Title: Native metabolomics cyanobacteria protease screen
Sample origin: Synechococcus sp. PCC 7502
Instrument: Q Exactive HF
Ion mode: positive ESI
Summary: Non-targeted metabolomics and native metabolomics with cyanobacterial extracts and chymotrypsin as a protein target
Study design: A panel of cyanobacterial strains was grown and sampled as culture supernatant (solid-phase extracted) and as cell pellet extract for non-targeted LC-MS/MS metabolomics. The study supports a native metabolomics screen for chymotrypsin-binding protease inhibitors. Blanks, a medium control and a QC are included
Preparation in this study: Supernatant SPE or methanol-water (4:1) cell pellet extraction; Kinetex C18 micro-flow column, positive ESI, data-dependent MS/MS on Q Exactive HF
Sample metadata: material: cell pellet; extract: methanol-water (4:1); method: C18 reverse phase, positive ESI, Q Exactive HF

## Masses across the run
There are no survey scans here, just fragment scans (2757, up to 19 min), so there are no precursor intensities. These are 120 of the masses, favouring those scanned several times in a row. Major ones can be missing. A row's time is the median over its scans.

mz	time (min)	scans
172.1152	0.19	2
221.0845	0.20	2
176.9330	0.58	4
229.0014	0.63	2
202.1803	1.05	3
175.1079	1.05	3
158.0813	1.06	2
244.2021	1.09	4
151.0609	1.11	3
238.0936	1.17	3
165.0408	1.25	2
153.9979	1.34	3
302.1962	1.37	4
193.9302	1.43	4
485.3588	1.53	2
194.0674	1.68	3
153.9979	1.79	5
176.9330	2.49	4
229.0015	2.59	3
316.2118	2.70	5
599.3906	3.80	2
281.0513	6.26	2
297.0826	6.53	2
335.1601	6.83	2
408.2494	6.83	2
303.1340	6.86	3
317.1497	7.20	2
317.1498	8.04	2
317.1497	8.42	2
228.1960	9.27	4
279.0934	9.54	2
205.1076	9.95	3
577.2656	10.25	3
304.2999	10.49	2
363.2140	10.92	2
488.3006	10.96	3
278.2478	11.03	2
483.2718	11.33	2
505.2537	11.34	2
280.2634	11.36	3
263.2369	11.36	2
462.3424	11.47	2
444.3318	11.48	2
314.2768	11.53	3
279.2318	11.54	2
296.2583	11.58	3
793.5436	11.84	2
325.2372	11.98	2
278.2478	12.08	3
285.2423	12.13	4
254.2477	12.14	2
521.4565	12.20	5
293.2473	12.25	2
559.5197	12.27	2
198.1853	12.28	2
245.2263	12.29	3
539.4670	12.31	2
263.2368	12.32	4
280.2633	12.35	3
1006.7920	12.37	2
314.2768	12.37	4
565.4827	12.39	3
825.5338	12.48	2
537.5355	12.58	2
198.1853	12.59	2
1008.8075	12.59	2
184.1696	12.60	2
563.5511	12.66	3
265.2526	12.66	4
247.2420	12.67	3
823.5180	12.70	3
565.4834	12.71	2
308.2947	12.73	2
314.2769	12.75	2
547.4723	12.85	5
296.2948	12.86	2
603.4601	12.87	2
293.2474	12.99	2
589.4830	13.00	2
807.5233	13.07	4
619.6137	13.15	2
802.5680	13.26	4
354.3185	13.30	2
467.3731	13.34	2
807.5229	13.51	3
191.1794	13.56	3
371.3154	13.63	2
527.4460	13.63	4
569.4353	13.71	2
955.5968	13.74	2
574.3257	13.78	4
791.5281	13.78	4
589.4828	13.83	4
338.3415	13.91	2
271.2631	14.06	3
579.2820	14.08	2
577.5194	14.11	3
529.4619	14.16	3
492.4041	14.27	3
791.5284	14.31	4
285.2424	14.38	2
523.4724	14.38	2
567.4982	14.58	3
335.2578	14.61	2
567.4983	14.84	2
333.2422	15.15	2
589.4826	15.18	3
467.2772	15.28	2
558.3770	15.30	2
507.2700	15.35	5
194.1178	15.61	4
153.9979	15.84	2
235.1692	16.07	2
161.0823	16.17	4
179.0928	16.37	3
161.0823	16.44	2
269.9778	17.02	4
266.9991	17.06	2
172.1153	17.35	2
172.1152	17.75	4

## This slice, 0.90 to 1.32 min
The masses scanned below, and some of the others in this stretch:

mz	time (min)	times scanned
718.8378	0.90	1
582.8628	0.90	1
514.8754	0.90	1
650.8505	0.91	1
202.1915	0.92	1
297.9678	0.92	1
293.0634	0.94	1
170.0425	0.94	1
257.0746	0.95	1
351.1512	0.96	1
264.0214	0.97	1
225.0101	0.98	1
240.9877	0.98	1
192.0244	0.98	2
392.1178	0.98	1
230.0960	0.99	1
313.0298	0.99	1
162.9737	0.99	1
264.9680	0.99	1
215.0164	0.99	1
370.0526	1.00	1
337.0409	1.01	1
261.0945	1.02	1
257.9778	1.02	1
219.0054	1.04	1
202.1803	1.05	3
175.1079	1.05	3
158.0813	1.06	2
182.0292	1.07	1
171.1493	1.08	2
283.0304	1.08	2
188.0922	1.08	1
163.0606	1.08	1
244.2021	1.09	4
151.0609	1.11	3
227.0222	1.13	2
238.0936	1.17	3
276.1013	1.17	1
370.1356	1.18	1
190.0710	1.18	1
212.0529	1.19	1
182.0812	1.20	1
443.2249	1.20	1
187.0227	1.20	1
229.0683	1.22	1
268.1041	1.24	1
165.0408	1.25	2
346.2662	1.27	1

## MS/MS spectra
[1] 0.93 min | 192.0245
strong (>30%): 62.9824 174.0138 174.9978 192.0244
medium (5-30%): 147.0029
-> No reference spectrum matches. No confident formula. Losses from the precursor: NH3 to 174.9978, H2O to 174.0138, CH3NO to 147.0029, C5H7NO3 to 62.9824.

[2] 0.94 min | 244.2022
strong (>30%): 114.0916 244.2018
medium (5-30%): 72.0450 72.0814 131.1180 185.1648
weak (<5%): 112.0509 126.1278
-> The ion is C12H26N3O2+. (p = 1.00). Class: Carboxylic acids and derivatives.
Assigned peaks: m/z 72.0450 C3H6NO+ | m/z 72.0814 C4H10N+ | m/z 114.0916 C6H12NO+ | m/z 126.1278 C8H16N+ | m/z 131.1180 C6H15N2O+ | m/z 185.1648 C10H21N2O+ | m/z 244.2018 C12H26N3O2+ precursor

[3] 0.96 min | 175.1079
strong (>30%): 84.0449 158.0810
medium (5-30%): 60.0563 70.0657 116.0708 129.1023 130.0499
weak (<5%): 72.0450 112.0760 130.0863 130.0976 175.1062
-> Likely Theanine, CCNC(=O)CCC(N)C(=O)O (C7H14N2O3, [M+H]+). (p = 0.85). Class: Carboxylic acids and derivatives.
Chance of each structure for C7H14N2O3 [M+H]+: Theanine, CCNC(=O)CCC(N)C(=O)O: 0.85 | other: 0.15
Assigned peaks: m/z 70.0657 C4H8N+ | m/z 84.0449 C4H6NO+ | m/z 112.0760 C6H10NO+ | m/z 116.0708 C5H10NO2+ | m/z 129.1023 C6H13N2O+ | m/z 130.0499 C5H8NO3+ | m/z 130.0863 C6H12NO2+ | m/z 158.0810 C7H12NO3+ | m/z 175.1062 C7H15N2O3+ precursor

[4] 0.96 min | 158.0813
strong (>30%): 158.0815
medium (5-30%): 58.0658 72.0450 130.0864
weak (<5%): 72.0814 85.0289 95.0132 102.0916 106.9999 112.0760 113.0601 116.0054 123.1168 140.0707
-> Appears at about the same time as scan 3, and together they fit one molecule, C7H14N2O3, as [M+H]+ there and [M+H-NH3]+ here. That would make the ion C7H12NO3+.
Chance of each structure for C7H11NO3 [M+H]+: CN(C)C(=O)C1CCC(=O)O1: 0.38 | other: 0.62
Assigned peaks: m/z 58.0658 C3H8N+ | m/z 72.0450 C3H6NO+ | m/z 72.0814 C4H10N+ | m/z 85.0289 C4H5O2+ | m/z 95.0132 C5H3O2+ | m/z 102.0916 C5H12NO+ | m/z 112.0760 C6H10NO+ | m/z 113.0601 C6H9O2+ | m/z 130.0864 C6H12NO2+ | m/z 140.0707 C7H10NO2+ | m/z 158.0815 C7H12NO3+ precursor

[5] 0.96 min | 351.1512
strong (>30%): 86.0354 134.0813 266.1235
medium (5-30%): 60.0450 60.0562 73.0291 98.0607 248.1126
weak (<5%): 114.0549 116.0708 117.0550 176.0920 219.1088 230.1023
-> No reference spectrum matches. Formula candidates: C12H23N4O8+ 0.54. The first would be C12H22N4O8 as [M+H]+. If C12H23N4O8+: assigned product ions: 266.1235 C10H20NO7+, 219.1088 C7H15N4O4+, 134.0813 C5H12NO3+, 117.0550 C5H9O3+, 116.0708 C5H10NO2+, 114.0549 C5H8NO2+, 98.0607 C5H8NO+, 73.0291 C3H5O2+, 60.0450 C2H6NO+.

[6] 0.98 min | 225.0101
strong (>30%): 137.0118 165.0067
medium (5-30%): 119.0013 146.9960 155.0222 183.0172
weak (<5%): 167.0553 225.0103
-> Tentative composition C7H10KN2O2S+. (p = 0.85).
Assigned peaks: m/z 119.0013 C4H4KN2+ | m/z 137.0118 C4H6KN2O+ | m/z 146.9960 C5H4KN2O+ | m/z 155.0222 C4H8KN2O2+ | m/z 165.0067 C5H6KN2O2+ | m/z 225.0103 C7H10KN2O2S+ precursor

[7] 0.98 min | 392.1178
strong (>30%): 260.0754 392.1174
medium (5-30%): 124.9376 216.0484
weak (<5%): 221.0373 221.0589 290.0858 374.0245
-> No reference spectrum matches. No confident formula. Losses from the precursor: C5H8O4 to 260.0754.

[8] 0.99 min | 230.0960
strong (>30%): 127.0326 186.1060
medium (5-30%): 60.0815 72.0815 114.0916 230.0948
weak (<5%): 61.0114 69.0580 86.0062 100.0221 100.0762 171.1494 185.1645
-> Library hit: Ergothioneine; C9H15N3O2S; [M+H]+; C[N+](C)(C)C(Cc1c[nH]c(=S)[nH]1)C(=O)[O-]. Compound class: Organic acids and derivatives / Carboxylic acids and derivatives.
Assigned peaks: m/z 60.0815 C3H10N+ protonated trimethylamine | m/z 86.0062 C3H4NS+ | m/z 100.0221 C4H6NS+ | m/z 127.0326 C5H7N2S+ | m/z 186.1060 C8H16N3S+ | m/z 230.0948 C9H16N3O2S+ precursor

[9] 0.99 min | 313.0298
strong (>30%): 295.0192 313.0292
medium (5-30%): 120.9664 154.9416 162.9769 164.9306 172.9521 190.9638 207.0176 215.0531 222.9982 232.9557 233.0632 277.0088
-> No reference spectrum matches. Formula candidates: C7H15NaO10P+ 0.55. The first would be C7H15O10P as [M+Na]+. If C7H15NaO10P+: fragment formulas: 295.0192 C7H13NaO9P+, 233.0632 C7H14NaO7+, 222.9982 C4H9NaO7P+, 215.0531 C7H12NaO6+, 162.9769 C2H5NaO5P+. Losses from the precursor: H2O to 295.0192, 2 H2O to 277.0088, HPO3 to 233.0632, H3PO4 to 215.0531.

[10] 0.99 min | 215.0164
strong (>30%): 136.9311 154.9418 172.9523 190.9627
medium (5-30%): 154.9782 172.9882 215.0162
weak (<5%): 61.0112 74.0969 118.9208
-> Likely inorganic or metal-containing ion. (p = 0.80)

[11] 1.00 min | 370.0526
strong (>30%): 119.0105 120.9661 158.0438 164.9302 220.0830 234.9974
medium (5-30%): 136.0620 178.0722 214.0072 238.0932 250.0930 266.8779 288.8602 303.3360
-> The ion is C10H14N5NaO7P+.

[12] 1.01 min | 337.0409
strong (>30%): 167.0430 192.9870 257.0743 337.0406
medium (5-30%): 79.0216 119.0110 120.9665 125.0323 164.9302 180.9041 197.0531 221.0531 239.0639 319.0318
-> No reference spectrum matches. No confident formula. Losses from the precursor: H2O to 319.0318, HPO3 to 257.0743.

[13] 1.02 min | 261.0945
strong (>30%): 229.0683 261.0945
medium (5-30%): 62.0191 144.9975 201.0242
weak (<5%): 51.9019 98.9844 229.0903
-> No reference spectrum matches. Formula candidates: C15H17O2S+ 0.85. Losses from the precursor: CH4O to 229.0683.

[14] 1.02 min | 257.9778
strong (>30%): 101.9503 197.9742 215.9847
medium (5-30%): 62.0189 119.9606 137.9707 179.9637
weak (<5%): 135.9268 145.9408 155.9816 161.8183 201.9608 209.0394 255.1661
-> Likely inorganic or metal-containing ion. (p = 0.80)

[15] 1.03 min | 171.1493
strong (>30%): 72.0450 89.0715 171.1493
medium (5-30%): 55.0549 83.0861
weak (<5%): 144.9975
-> C9H19N2O+; most likely C9H18N2O as [M+H]+. No structure assigned. (p = 0.91).
Chance of each structure for C9H18N2O [M+H]+: 3-Cyclohexyl-1,1-dimethylurea, CN(C)C(=O)NC1CCCCC1: 0.28 | other: 0.72
Assigned peaks: m/z 55.0549 C4H7+ | m/z 72.0450 C3H6NO+ | m/z 83.0861 C6H11+ | m/z 89.0715 C3H9N2O+ | m/z 171.1493 C9H19N2O+ precursor

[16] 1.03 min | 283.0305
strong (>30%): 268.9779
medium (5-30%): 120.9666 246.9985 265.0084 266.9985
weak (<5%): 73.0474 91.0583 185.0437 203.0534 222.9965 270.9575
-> Likely inorganic or metal-containing ion. (p = 0.80)

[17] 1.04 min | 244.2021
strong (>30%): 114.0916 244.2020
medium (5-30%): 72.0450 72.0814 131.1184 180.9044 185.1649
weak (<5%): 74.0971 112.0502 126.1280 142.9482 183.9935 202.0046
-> The ion is C12H26N3O2+. (p = 1.00). Class: Carboxylic acids and derivatives.
Assigned peaks: m/z 72.0450 C3H6NO+ | m/z 72.0814 C4H10N+ | m/z 114.0916 C6H12NO+ | m/z 131.1184 C6H15N2O+ | m/z 185.1649 C10H21N2O+ | m/z 244.2020 C12H26N3O2+ precursor

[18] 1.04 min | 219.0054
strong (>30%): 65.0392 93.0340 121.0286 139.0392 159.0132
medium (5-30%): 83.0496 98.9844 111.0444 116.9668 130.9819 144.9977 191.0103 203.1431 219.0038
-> Tentative composition C7H8O6P+. (p = 0.83).
Assigned peaks: m/z 65.0392 C5H5+ | m/z 83.0496 C5H7O+ | m/z 93.0340 C6H5O+ | m/z 98.9844 H4O4P+ | m/z 111.0444 C6H7O2+ | m/z 121.0286 C7H5O2+ | m/z 139.0392 C7H7O3+ | m/z 191.0103 C6H8O5P+ | m/z 219.0038 C7H8O6P+ precursor

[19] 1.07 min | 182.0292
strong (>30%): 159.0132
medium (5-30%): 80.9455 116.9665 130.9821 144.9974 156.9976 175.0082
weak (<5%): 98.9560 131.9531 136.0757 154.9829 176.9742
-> Likely inorganic or metal-containing ion. A better scan would help confirm this. (p = 0.78)

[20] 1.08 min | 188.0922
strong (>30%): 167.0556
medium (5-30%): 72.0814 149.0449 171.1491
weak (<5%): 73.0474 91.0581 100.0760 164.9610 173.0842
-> Likely siloxane background ion. (p = 0.95)

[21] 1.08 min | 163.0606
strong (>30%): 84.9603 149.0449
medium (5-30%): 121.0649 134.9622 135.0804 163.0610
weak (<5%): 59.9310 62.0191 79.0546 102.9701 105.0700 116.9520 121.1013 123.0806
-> Likely siloxane background ion. (p = 0.95)

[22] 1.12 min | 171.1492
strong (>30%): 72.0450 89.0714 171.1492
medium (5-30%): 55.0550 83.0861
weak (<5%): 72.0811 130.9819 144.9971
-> C9H19N2O+; most likely C9H18N2O as [M+H]+. No structure assigned. (p = 0.90).
Chance of each structure for C9H18N2O [M+H]+: 3-Cyclohexyl-1,1-dimethylurea, CN(C)C(=O)NC1CCCCC1: 0.28 | other: 0.72
Assigned peaks: m/z 55.0550 C4H7+ | m/z 72.0450 C3H6NO+ | m/z 83.0861 C6H11+ | m/z 89.0714 C3H9N2O+ | m/z 171.1492 C9H19N2O+ precursor

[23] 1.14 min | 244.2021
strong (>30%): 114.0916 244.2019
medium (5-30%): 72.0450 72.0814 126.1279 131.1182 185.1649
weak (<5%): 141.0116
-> The ion is C12H26N3O2+. (p = 1.00). Class: Carboxylic acids and derivatives.
Assigned peaks: m/z 72.0450 C3H6NO+ | m/z 72.0814 C4H10N+ | m/z 114.0916 C6H12NO+ | m/z 126.1279 C8H16N+ | m/z 131.1182 C6H15N2O+ | m/z 185.1649 C10H21N2O+ | m/z 244.2019 C12H26N3O2+ precursor

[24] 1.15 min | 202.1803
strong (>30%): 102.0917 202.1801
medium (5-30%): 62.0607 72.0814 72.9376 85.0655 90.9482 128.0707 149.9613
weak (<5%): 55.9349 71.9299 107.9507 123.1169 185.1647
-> C11H24NO2+; most likely C11H23NO2 as [M+H]+. No structure assigned. (p = 0.92).
Chance of each structure for C11H23NO2 [M+H]+: 4-Hydroxy-1-(2-hydroxyethyl)-2,2,6,6-tetramethylpiperidine, CC1(C)CC(O)CC(C)(C)N1CCO: 0.48 | 1-(2-hydroxyethyl)-2,2,5,5-tetramethylpiperidin-4-ol, CC1(C)CN(CCO)C(C)(C)CC1O: 0.11 | 1-hydroxy-2,2,6-trimethyl-6-propylpiperidin-4-ol, CCCC1(C)CC(O)CC(C)(C)N1O: 0.09 | 1-(methoxymethyl)-2,2,6,6-tetramethylpiperidin-4-ol, COCN1C(C)(C)CC(O)CC1(C)C: 0.05 | 1-(2-hydroxyethyl)-2,2,5,6-tetramethylpiperidin-4-ol, CC1C(O)CC(C)(C)N(CCO)C1C: 0.04 | other: 0.23
Assigned peaks: m/z 62.0607 C2H8NO+ | m/z 72.0814 C4H10N+ | m/z 85.0655 C5H9O+ | m/z 102.0917 C5H12NO+ | m/z 123.1169 C9H15+ | m/z 202.1801 C11H24NO2+ precursor

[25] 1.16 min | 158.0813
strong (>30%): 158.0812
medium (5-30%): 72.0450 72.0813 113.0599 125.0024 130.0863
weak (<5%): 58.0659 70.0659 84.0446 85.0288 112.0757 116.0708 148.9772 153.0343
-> This mass peaks at the same time as that of scan 3, and together they fit one molecule, C7H14N2O3, as [M+H]+ there and [M+H-NH3]+ here. That would make the ion C7H12NO3+.
Assigned peaks: m/z 58.0659 C3H8N+ | m/z 70.0659 C4H8N+ | m/z 72.0450 C3H6NO+ | m/z 72.0813 C4H10N+ | m/z 84.0446 C4H6NO+ | m/z 85.0288 C4H5O2+ | m/z 112.0757 C6H10NO+ | m/z 113.0599 C6H9O2+ | m/z 116.0708 C5H10NO2+ | m/z 130.0863 C6H12NO2+ | m/z 158.0812 C7H12NO3+ precursor

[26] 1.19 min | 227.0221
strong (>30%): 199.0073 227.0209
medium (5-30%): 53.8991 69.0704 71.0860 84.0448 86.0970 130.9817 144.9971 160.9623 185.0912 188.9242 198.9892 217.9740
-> Likely inorganic or metal-containing ion. A better scan would help confirm this. (p = 0.78)

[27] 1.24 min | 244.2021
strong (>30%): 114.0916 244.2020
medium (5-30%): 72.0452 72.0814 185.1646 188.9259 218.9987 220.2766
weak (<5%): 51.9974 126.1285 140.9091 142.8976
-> The ion is C12H26N3O2+. (p = 1.00). Class: Carboxylic acids and derivatives.
Assigned peaks: m/z 72.0452 C3H6NO+ | m/z 72.0814 C4H10N+ | m/z 114.0916 C6H12NO+ | m/z 126.1285 C8H16N+ | m/z 185.1646 C10H21N2O+ | m/z 244.2020 C12H26N3O2+ precursor

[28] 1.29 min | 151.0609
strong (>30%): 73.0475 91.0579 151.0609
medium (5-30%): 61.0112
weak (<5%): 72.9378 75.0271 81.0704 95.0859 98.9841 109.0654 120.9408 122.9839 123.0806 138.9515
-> Tentative composition C6H15S2+. (p = 0.65).
Chance of each structure for C6H15S2 [M]+: CC[S+](CC)CCS (in silico): 0.20 | other: 0.80
Assigned peaks: m/z 61.0112 C2H5S+ | m/z 91.0579 C4H11S+ | m/z 151.0609 C6H15S2+ precursor

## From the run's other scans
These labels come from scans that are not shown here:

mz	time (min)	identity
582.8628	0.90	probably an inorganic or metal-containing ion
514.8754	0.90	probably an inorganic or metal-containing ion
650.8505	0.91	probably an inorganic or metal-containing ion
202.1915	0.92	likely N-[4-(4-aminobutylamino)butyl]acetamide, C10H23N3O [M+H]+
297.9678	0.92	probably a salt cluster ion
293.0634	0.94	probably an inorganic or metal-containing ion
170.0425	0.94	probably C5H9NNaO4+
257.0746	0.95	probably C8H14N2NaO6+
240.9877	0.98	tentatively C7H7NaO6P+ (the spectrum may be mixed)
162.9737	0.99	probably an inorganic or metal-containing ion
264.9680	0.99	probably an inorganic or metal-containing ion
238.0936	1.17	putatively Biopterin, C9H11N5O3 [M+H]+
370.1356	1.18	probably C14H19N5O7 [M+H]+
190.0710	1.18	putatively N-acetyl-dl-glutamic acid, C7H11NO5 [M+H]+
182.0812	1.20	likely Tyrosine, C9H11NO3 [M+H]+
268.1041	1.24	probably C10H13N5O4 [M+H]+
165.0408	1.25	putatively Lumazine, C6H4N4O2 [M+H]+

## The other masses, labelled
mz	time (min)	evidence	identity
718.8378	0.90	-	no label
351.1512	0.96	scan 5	no label
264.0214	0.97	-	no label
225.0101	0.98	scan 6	tentatively C7H10KN2O2S+
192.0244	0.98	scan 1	no label
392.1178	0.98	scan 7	no label
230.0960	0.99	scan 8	putatively Ergothioneine, C9H15N3O2S [M+H]+
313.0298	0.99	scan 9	no label
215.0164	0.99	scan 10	probably an inorganic or metal-containing ion
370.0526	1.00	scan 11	probably C10H14N5NaO7P+
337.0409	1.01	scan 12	no label
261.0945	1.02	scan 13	no label
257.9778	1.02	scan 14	probably an inorganic or metal-containing ion
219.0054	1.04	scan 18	tentatively C7H8O6P+
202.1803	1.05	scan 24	probably C11H23NO2 [M+H]+
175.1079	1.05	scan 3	likely Theanine, C7H14N2O3 [M+H]+
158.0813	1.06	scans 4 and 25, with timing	probably [M+H-NH3]+ of the molecule that gives 175.1079 (likely Theanine)
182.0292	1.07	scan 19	probably an inorganic or metal-containing ion
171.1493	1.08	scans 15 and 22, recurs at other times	probably C9H18N2O [M+H]+ (perhaps background, or a peak's tail)
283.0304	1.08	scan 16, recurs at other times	probably an inorganic or metal-containing ion (perhaps background, or a peak's tail)
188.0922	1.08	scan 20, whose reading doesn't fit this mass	no label
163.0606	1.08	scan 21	probably a siloxane background ion
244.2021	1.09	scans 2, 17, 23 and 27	C12H26N3O2+
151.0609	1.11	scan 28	tentatively C6H15S2+
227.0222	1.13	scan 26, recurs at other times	probably an inorganic or metal-containing ion (perhaps background, or a peak's tail)
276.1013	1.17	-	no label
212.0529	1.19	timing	probably [M+Na]+ of the molecule that gives 190.0710 (putatively N-acetyl-dl-glutamic acid)
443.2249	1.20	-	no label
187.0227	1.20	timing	probably [M+Na]+ of the molecule that gives 165.0408 (putatively Lumazine)
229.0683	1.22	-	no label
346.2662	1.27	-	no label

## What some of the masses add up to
- At 1.05 min, 2 masses probably come from one molecule, likely Theanine (C7H14N2O3): 175.1079 [M+H]+ and 158.0813 [M+H-NH3]+.
- At 1.18 min, 2 masses probably come from one molecule, putatively N-acetyl-dl-glutamic acid (C7H11NO5): 190.0710 [M+H]+ and 212.0529 [M+Na]+.
- At 1.25 min, 2 masses probably come from one molecule, putatively Lumazine (C6H4N4O2): 165.0408 [M+H]+ and 187.0227 [M+Na]+.